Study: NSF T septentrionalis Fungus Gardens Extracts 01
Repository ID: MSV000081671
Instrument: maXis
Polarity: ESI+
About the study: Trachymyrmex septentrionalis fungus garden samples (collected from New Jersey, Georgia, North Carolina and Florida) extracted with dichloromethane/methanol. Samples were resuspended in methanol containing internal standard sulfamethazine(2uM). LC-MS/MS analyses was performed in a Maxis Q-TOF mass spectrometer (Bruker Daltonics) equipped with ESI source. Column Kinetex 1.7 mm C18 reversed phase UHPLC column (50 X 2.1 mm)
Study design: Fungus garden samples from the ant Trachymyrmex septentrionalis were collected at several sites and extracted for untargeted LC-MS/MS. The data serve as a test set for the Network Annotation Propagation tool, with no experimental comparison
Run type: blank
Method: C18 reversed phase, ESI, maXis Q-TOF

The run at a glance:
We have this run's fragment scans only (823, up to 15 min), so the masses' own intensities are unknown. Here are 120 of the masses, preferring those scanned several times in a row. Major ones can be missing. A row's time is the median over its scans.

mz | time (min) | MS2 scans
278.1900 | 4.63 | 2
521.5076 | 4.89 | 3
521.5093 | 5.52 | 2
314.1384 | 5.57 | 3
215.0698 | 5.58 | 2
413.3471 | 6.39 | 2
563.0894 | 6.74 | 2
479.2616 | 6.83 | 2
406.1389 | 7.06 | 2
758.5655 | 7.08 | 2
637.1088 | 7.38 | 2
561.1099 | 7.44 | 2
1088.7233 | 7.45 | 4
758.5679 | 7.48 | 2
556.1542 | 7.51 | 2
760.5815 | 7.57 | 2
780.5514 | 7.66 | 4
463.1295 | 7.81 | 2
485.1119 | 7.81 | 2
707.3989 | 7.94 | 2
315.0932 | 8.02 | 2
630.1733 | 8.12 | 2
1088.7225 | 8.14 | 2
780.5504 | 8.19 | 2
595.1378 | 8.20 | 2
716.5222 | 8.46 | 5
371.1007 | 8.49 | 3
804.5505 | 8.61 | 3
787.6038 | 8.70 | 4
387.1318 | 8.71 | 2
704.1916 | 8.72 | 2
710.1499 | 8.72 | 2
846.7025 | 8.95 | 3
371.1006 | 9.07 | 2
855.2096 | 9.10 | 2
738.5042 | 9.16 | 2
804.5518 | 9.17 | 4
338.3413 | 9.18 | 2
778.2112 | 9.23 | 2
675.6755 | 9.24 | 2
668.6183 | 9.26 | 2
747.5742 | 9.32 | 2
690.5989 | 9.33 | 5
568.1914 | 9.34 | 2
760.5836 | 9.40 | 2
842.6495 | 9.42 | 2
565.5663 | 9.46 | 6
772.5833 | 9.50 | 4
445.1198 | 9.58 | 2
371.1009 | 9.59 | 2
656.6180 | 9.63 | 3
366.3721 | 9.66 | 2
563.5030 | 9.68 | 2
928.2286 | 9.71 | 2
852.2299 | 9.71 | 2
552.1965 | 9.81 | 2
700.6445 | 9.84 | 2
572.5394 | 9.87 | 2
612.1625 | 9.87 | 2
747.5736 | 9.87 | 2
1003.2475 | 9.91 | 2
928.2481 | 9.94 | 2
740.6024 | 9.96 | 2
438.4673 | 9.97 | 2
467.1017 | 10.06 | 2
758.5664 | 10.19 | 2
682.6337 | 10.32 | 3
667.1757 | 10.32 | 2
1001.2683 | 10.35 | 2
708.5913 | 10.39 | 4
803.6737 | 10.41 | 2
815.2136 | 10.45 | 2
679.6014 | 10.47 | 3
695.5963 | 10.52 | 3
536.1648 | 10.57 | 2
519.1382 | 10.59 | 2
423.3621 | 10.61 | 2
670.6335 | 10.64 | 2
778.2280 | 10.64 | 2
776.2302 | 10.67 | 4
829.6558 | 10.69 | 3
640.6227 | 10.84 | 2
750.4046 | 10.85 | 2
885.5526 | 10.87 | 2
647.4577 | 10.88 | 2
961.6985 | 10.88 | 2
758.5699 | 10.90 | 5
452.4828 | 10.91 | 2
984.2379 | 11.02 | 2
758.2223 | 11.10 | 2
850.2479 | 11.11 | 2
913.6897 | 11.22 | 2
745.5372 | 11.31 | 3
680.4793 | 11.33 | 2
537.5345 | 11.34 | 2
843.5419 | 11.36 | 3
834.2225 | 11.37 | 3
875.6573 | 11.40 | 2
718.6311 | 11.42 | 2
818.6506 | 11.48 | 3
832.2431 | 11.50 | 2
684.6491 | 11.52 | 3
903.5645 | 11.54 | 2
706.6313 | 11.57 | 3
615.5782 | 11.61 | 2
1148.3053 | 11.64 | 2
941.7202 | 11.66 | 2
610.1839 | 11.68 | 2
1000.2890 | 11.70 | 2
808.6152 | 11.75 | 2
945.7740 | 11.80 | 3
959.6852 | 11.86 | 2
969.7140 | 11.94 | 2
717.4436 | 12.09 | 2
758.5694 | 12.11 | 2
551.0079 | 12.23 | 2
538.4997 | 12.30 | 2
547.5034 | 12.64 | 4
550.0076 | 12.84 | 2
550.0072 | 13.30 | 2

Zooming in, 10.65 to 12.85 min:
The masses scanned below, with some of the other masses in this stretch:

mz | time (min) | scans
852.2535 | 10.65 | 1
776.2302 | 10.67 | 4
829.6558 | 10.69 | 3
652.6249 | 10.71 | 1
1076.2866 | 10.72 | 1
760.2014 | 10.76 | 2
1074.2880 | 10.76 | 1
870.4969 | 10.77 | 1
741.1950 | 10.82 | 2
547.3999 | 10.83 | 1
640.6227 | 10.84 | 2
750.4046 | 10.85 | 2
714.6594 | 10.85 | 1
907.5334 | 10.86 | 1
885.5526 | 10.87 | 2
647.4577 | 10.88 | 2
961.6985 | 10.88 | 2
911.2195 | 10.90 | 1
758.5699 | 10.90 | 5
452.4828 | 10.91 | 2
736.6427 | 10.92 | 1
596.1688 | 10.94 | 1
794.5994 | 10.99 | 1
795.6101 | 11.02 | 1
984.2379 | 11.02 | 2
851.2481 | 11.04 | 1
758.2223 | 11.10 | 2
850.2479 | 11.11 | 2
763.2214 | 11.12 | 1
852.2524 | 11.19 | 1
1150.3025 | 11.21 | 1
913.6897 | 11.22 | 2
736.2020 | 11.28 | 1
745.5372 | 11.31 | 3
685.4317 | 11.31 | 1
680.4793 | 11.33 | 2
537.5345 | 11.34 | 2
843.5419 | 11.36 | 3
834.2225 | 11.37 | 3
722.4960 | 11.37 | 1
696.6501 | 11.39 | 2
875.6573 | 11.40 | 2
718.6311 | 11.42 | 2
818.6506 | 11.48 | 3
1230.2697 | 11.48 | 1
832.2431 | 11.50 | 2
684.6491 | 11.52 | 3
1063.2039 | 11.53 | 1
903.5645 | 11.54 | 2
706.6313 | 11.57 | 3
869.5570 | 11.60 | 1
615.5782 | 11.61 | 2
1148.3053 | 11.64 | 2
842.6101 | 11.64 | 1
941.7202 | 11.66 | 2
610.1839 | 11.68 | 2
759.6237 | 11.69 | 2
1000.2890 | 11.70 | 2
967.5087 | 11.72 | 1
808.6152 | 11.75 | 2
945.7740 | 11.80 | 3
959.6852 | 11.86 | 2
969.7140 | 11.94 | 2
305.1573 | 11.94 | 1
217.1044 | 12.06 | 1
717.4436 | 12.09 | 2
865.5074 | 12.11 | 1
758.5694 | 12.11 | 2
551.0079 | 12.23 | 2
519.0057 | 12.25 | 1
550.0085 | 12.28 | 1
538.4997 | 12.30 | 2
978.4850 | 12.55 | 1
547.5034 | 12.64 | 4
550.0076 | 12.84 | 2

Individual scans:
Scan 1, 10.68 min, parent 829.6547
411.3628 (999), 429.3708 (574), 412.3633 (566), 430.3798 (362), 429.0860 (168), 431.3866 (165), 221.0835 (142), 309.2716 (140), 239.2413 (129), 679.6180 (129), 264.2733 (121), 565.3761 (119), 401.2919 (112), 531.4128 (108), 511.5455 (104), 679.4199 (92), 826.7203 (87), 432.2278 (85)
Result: Ion C51H89O8+, likely [M+H]+ of C51H88O8; structure open. This scan alone may not settle the call. (p = 0.71).
Candidates for C51H88O8 [M+H]+, with the chance of each:
CCCCCCCCCCCCCCCC(=O)OCC1OC(OC2CCC3(C)C(=CC(=O)C4C3CCC3(C)C(C(C)CCC(CC)C(C)C)CCC43)C2)C(O)C(O)C1O, p=0.26
something else, p=0.74
Peaks:
411.3628 C29H47O+
429.3708 C29H49O2+
430.3798 C29H50O2+•
431.3866 C29H51O2+
511.5455 C34H71O2+
679.6180 C50H79+

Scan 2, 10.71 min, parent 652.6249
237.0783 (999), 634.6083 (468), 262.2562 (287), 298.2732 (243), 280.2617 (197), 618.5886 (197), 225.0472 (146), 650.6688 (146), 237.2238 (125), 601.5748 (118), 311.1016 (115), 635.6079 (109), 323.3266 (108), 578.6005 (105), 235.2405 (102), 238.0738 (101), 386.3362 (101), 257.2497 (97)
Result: Tentative composition C41H82NO4+.

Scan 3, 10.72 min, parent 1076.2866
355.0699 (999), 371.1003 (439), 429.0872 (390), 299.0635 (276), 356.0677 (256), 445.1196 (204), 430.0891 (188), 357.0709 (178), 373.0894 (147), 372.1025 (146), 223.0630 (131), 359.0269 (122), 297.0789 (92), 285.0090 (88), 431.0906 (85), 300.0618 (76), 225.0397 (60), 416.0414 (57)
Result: Likely siloxane background ion. (p = 0.95)

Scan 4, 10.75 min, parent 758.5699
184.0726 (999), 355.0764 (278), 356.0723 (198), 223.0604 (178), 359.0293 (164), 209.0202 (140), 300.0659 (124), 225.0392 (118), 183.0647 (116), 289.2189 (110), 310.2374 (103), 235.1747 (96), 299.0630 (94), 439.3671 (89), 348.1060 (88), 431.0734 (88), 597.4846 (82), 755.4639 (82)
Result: phosphatidylcholine; PC 34:2; C42H80NO8P; [M+H]+.
Peaks:
183.0647 C9H11O4+
184.0726 C5H15NO4P+
209.0202 C6H10O6P+
223.0604 C11H11O5+
310.2374 C18H32NO3+

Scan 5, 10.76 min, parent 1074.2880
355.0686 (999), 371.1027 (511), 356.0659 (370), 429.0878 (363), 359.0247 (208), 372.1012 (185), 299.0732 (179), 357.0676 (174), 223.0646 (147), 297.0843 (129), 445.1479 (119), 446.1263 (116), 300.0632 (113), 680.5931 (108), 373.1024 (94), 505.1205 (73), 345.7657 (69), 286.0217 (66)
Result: Likely siloxane background ion. (p = 0.95)

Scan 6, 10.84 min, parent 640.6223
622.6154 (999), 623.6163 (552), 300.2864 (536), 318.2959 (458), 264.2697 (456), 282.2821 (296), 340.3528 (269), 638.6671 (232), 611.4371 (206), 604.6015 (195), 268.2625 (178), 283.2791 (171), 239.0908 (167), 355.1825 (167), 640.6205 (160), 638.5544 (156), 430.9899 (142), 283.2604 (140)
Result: Ion C40H82NO4+, likely [M+H]+ of C40H81NO4; structure open.

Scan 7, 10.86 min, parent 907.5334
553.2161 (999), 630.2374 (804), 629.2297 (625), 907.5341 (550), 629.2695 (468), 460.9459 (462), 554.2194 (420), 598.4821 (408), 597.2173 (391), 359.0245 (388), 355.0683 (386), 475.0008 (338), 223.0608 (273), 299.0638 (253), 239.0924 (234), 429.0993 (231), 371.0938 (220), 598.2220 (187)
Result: Ion C55H72N4NaO6+, likely [M+Na]+ of C55H72N4O6; structure open. (p = 0.74).
Peaks:
239.0924 C13H11N4O+
299.0638 C13H12N2NaO5+
553.2161 C30H32N3NaO6+•
907.5341 precursor

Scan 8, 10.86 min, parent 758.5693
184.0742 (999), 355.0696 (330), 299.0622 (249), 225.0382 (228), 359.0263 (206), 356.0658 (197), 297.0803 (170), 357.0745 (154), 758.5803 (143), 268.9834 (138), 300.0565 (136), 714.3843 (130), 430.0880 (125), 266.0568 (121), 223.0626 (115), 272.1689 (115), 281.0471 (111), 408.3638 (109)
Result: phosphatidylcholine; PC 34:2; C42H80NO8P; [M+H]+. Only the total of carbons and double bonds is known.
Peaks:
223.0626 C14H9NO2+•
266.0568 C12H13NO4P+
408.3638 C29H46N+

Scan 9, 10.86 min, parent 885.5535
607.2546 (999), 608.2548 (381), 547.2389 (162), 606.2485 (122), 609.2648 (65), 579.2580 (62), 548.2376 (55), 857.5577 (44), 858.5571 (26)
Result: Elutes with scan 7, and the two masses fit one molecule, C55H72N4O6, as [M+Na]+ there and [M+H]+ here. That would make the ion C55H73N4O6+.
Peaks:
579.2580 C34H35N4O5+
606.2485 C35H34N4O6+•
607.2546 C35H35N4O6+
857.5577 C54H73N4O5+ (loss of CO)

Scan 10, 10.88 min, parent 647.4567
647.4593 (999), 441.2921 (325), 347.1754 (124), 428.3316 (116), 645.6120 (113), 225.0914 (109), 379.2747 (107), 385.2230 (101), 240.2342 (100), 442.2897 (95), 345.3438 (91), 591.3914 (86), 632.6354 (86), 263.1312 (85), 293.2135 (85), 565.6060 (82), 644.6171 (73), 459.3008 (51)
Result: Composition C42H64O3P+; not identified further. This scan alone may not settle the call.

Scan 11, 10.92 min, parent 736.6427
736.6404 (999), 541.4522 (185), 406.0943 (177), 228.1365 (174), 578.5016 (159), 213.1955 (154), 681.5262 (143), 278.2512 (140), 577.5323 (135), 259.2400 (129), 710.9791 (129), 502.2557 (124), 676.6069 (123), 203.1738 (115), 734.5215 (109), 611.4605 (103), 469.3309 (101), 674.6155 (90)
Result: Composition C43H87NNaO6+; not identified further. This ion alone may not settle the call.

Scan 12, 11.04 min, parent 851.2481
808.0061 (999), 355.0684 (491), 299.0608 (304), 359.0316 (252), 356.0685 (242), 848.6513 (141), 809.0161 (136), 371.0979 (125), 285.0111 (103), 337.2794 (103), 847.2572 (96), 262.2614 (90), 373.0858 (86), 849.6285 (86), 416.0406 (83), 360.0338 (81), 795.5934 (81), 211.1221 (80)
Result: Tentative composition C44H44NaO16+. This scan alone may not settle the call.

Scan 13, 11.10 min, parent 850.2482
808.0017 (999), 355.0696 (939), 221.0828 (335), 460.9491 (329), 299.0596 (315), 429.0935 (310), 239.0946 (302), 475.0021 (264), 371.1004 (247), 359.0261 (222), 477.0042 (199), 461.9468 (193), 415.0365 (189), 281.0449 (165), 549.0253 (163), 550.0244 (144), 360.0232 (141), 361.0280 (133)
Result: Likely siloxane background ion. This scan alone may not settle the call. (p = 0.93)

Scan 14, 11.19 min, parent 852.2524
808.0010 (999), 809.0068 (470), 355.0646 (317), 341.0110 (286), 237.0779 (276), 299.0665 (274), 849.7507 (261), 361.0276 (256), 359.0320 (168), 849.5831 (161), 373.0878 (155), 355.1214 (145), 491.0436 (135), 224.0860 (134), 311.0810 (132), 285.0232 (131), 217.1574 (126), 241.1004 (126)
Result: Tentative composition C44H44NaO16+. The selected precursor is its M+1 isotope peak.

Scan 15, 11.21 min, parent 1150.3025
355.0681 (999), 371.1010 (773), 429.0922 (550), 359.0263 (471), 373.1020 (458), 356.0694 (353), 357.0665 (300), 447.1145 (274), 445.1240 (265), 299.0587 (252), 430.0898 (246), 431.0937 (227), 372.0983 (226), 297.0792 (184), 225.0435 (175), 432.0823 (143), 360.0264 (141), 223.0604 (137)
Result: Likely siloxane background ion. (p = 0.95)

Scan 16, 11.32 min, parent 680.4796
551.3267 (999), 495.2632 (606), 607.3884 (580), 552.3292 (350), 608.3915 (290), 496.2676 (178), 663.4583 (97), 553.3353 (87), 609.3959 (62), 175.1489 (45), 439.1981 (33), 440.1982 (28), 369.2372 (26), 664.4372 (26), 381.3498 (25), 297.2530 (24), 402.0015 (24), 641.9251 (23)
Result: [M+NH4]+ of C42H63O4P, probably Tris(2,4-di-tert-butylphenyl)phosphate, CC(C)(C)c1ccc(OP(=O)(Oc2ccc(C(C)(C)C)cc2C(C)(C)C)Oc2ccc(C(C)(C)C)cc2C(C)(C)C)c(C(C)(C)C)c1. (p = 0.78). Likely class: Organic phosphoric acids and derivatives.
Candidates for C42H63O4P [M+NH4]+, with the chance of each:
Tris(2,4-di-tert-butylphenyl)phosphate, CC(C)(C)c1ccc(OP(=O)(Oc2ccc(C(C)(C)C)cc2C(C)(C)C)Oc2ccc(C(C)(C)C)cc2C(C)(C)C)c(C(C)(C)C)c1, p=0.78
something else, p=0.22
Peaks:
175.1489 C13H19+
495.2632 C30H40O4P+
551.3267 C34H48O4P+
607.3884 C38H56O4P+ (loss of C4H11N)

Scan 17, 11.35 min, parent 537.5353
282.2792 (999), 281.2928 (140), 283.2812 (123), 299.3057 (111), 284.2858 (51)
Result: Tentatively N-[2-(hexadecanoylamino)ethyl]hexadecanamide, CCCCCCCCCCCCCCCC(=O)NCCNC(=O)CCCCCCCCCCCCCCC or a related isomer (C34H68N2O2, [M+H]+). This scan alone may not settle the call. (p = 0.70).
Peaks:
282.2792 C18H36NO+
299.3057 C18H39N2O+

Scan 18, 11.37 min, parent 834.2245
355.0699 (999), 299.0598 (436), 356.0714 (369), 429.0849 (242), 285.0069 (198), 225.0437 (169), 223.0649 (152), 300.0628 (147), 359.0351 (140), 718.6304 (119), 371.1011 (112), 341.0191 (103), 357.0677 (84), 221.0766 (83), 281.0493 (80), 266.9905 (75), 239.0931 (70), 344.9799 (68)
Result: Likely siloxane background ion. (p = 0.95)

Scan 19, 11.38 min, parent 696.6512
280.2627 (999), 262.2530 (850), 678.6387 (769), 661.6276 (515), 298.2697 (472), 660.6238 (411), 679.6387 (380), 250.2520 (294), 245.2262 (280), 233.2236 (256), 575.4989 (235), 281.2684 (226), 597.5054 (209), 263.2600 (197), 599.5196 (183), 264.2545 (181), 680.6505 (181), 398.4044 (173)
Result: Composition C43H86NO5+; not identified further. Some main peaks are unassigned, so the spectrum may be mixed.

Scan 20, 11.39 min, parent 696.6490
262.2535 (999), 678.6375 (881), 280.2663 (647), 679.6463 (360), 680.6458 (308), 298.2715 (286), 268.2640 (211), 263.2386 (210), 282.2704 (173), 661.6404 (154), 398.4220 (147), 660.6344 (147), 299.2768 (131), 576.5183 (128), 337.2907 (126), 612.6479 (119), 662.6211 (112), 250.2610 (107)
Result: A weak lead: Cer 43:1;O4, C43H85NO5, [M+H]+.

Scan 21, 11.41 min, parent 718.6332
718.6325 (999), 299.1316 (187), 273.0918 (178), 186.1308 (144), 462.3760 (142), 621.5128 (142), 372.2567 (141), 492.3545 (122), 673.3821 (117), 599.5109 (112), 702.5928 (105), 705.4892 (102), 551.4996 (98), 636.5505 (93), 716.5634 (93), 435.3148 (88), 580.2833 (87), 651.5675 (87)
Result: Appears at about the same time as scan 20, and together they fit one molecule, C43H85NO5, as [M+H]+ there and [M+Na]+ here. So this ion is probably C43H85NNaO5+.

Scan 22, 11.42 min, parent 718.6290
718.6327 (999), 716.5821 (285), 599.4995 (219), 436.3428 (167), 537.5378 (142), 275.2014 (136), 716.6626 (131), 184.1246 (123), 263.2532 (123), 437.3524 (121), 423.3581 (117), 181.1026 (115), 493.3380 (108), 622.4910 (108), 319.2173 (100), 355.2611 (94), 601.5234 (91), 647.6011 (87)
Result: Comes out with scan 20, and together they fit one molecule, C43H85NO5, as [M+H]+ there and [M+Na]+ here. The ion is then C43H85NNaO5+.

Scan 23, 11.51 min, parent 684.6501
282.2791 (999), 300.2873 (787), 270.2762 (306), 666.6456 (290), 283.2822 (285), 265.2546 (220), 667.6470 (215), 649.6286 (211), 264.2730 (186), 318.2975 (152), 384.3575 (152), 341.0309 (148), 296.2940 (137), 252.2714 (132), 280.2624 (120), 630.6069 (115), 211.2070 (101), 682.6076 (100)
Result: Likely the lipid Cer 42:0;O4 (C42H85NO5, [M+H]+).

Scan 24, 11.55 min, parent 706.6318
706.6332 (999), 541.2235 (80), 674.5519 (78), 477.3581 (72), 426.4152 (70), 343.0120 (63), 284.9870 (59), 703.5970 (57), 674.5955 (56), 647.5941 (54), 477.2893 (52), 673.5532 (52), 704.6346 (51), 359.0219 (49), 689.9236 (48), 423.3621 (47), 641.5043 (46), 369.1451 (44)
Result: Comes out with scan 23, and the two masses fit one molecule, C42H85NO5, as [M+H]+ there and [M+Na]+ here. The ion is then C42H85NNaO5+.

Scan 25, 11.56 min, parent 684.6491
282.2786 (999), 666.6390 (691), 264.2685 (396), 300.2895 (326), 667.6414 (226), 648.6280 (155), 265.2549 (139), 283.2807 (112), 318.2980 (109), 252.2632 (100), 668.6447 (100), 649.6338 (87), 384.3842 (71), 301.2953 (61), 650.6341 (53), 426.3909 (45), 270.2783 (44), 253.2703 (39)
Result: A weak lead: Cer 42:0;O4, C42H85NO5, [M+H]+. (p = 0.53).
Peaks:
264.2685 C18H34N+
270.2783 C17H36NO+
282.2786 C18H36NO+
300.2895 C18H38NO2+
384.3842 C24H50NO2+
648.6280 C42H82NO3+ (loss of 2 H2O)
666.6390 C42H84NO4+ (loss of H2O)

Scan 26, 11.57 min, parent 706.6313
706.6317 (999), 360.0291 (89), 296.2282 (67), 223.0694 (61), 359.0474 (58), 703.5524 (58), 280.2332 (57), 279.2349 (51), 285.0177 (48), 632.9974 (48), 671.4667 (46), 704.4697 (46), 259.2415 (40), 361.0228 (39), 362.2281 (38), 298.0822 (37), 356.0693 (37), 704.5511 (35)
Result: Appears at about the same time as scan 23, and together they fit one molecule, C42H85NO5, as [M+H]+ there and [M+Na]+ here. So this ion is probably C42H85NNaO5+.

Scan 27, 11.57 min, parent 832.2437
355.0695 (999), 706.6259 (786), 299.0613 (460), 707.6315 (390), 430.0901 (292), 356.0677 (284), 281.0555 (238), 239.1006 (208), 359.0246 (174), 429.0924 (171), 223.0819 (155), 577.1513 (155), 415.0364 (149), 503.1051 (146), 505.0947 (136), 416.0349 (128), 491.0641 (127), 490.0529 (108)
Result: Likely siloxane background ion. This scan alone may not settle the call. (p = 0.93)

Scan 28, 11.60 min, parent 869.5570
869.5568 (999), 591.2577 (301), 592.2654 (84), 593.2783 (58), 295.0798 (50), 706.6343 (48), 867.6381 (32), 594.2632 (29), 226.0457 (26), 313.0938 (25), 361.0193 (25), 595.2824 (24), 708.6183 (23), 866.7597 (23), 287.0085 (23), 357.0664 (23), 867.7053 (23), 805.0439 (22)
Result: Tentative composition C55H73N4O5+. (p = 0.57).
Peaks:
226.0457 C8H8N3O5+
313.0938 C15H13N4O4+
591.2577 C35H35N4O5+
592.2654 C35H36N4O5+•
595.2824 C41H39O4+
869.5568 precursor

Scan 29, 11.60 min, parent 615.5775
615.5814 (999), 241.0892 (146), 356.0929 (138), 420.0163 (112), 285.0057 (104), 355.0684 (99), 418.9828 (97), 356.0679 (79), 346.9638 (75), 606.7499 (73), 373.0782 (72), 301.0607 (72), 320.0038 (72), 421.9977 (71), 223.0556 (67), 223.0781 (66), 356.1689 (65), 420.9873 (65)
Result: Tentative composition C38H76N2NaO2+. This ion alone may not settle the call.

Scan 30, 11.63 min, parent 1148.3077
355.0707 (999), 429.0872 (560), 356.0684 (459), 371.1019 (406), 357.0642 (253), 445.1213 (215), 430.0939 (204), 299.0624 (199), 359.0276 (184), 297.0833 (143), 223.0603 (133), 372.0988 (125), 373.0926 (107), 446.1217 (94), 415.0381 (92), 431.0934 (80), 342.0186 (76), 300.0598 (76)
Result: Likely siloxane background ion. (p = 0.95)

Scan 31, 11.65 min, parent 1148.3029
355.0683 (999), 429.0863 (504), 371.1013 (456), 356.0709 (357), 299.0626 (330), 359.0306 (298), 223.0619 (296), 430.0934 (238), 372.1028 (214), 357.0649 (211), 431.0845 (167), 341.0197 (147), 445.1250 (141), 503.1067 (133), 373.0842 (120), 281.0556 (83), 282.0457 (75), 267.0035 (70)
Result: Likely siloxane background ion. (p = 0.95)

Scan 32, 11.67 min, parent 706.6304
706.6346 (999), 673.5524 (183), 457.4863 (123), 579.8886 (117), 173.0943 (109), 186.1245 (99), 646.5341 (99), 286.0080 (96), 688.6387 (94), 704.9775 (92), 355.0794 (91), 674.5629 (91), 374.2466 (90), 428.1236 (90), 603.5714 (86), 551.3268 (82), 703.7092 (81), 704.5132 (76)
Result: Comes out with scan 23, and the two masses fit one molecule, C42H85NO5, as [M+H]+ there and [M+Na]+ here. That would make the ion C42H85NNaO5+.

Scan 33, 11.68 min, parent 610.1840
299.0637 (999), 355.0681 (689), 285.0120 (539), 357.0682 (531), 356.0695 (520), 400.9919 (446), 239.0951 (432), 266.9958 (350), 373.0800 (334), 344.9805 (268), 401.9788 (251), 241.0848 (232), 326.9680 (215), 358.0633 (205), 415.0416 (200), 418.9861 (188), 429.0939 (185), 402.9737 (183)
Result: Likely siloxane background ion. This scan alone may not settle the call. (p = 0.93)

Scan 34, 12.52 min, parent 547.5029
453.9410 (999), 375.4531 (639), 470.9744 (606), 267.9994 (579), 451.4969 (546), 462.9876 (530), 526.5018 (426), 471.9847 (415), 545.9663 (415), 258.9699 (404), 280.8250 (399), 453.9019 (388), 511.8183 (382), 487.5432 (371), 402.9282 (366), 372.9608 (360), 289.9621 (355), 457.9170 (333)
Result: Likely inorganic or metal-containing ion. (p = 0.65)

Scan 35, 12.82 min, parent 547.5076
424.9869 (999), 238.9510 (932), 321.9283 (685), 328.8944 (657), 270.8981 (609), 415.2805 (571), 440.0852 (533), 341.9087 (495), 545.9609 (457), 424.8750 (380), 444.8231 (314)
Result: Likely inorganic or metal-containing ion. (p = 0.65)

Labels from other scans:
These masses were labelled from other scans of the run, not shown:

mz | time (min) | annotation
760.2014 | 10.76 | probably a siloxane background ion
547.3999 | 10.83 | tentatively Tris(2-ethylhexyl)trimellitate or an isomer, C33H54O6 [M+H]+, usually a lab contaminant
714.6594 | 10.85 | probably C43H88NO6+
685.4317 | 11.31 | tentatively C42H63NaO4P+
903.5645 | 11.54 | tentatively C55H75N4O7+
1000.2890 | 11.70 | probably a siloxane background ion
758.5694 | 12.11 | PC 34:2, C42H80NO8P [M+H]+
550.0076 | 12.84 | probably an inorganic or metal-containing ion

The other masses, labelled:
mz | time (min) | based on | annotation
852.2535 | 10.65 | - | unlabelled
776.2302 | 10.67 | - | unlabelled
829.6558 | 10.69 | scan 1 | probably C51H88O8 [M+H]+
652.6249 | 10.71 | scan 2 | tentatively C41H82NO4+
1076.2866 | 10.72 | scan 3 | probably a siloxane background ion
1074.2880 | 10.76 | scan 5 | probably a siloxane background ion
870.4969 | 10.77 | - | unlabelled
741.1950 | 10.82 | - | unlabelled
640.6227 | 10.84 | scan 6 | probably C40H81NO4 [M+H]+
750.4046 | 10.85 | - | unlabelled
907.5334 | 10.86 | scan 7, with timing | probably [M+Na]+ of the molecule that gives 885.5526 (C55H72N4O6)
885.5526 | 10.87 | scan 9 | probably C55H72N4O6 [M+H]+
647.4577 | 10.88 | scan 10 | probably C42H64O3P+
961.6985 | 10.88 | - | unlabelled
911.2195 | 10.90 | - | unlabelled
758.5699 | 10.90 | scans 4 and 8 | PC 34:2, C42H80NO8P [M+H]+
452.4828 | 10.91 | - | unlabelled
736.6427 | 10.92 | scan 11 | probably C43H87NNaO6+
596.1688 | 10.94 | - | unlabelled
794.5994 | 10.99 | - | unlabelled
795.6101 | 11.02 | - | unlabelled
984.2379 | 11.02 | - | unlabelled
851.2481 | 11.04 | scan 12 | tentatively C44H44NaO16+
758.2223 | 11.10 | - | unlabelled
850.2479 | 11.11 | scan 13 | probably a siloxane background ion
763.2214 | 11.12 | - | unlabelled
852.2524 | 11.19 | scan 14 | perhaps an isotope peak of C44H44NaO16+
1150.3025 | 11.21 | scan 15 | probably a siloxane background ion
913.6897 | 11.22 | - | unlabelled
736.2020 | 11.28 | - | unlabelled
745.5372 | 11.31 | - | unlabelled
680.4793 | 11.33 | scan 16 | likely Tris(2,4-di-tert-butylphenyl)phosphate, C42H63O4P [M+NH4]+, usually a lab contaminant
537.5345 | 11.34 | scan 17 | tentatively N-[2-(hexadecanoylamino)ethyl]hexadecanamide or an isomer, C34H68N2O2 [M+H]+, usually a lab contaminant
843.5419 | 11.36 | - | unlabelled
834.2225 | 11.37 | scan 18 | probably a siloxane background ion
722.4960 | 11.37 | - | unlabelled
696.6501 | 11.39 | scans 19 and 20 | tentatively Cer 43:1;O4, C43H85NO5 [M+H]+
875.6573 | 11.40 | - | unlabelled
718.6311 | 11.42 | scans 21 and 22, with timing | probably [M+Na]+ of the molecule that gives 696.6501 (tentatively Cer 43:1;O4)
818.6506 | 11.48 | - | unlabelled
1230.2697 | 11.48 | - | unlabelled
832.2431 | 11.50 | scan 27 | probably a siloxane background ion
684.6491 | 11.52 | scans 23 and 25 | likely Cer 42:0;O4, C42H85NO5 [M+H]+
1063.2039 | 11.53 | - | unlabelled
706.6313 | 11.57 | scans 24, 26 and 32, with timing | probably [M+Na]+ of the molecule that gives 684.6491 (likely Cer 42:0;O4)
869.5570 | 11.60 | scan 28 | tentatively C55H73N4O5+
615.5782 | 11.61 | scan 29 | tentatively C38H76N2NaO2+
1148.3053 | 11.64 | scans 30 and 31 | probably a siloxane background ion
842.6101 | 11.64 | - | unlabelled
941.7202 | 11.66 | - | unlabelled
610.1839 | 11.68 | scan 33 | probably a siloxane background ion
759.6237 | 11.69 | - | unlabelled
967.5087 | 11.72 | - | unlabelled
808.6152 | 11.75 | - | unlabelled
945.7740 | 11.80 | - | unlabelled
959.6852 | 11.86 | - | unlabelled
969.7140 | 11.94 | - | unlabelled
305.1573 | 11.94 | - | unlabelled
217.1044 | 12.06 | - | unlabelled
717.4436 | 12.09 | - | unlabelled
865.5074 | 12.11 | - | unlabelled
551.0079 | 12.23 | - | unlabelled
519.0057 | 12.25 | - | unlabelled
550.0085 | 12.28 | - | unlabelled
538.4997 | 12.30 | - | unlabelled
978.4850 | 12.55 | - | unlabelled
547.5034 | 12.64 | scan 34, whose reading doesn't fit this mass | unlabelled

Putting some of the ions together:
- At 10.87 min, 2 masses probably come from one molecule, C55H72N4O6: 885.5526 [M+H]+ and 907.5334 [M+Na]+.
- At 11.39 min, 2 masses probably come from one molecule, tentatively Cer 43:1;O4 (C43H85NO5): 696.6501 [M+H]+ and 718.6311 [M+Na]+.
- At 11.52 min, 2 masses probably come from one molecule, likely Cer 42:0;O4 (C42H85NO5): 684.6491 [M+H]+ and 706.6313 [M+Na]+.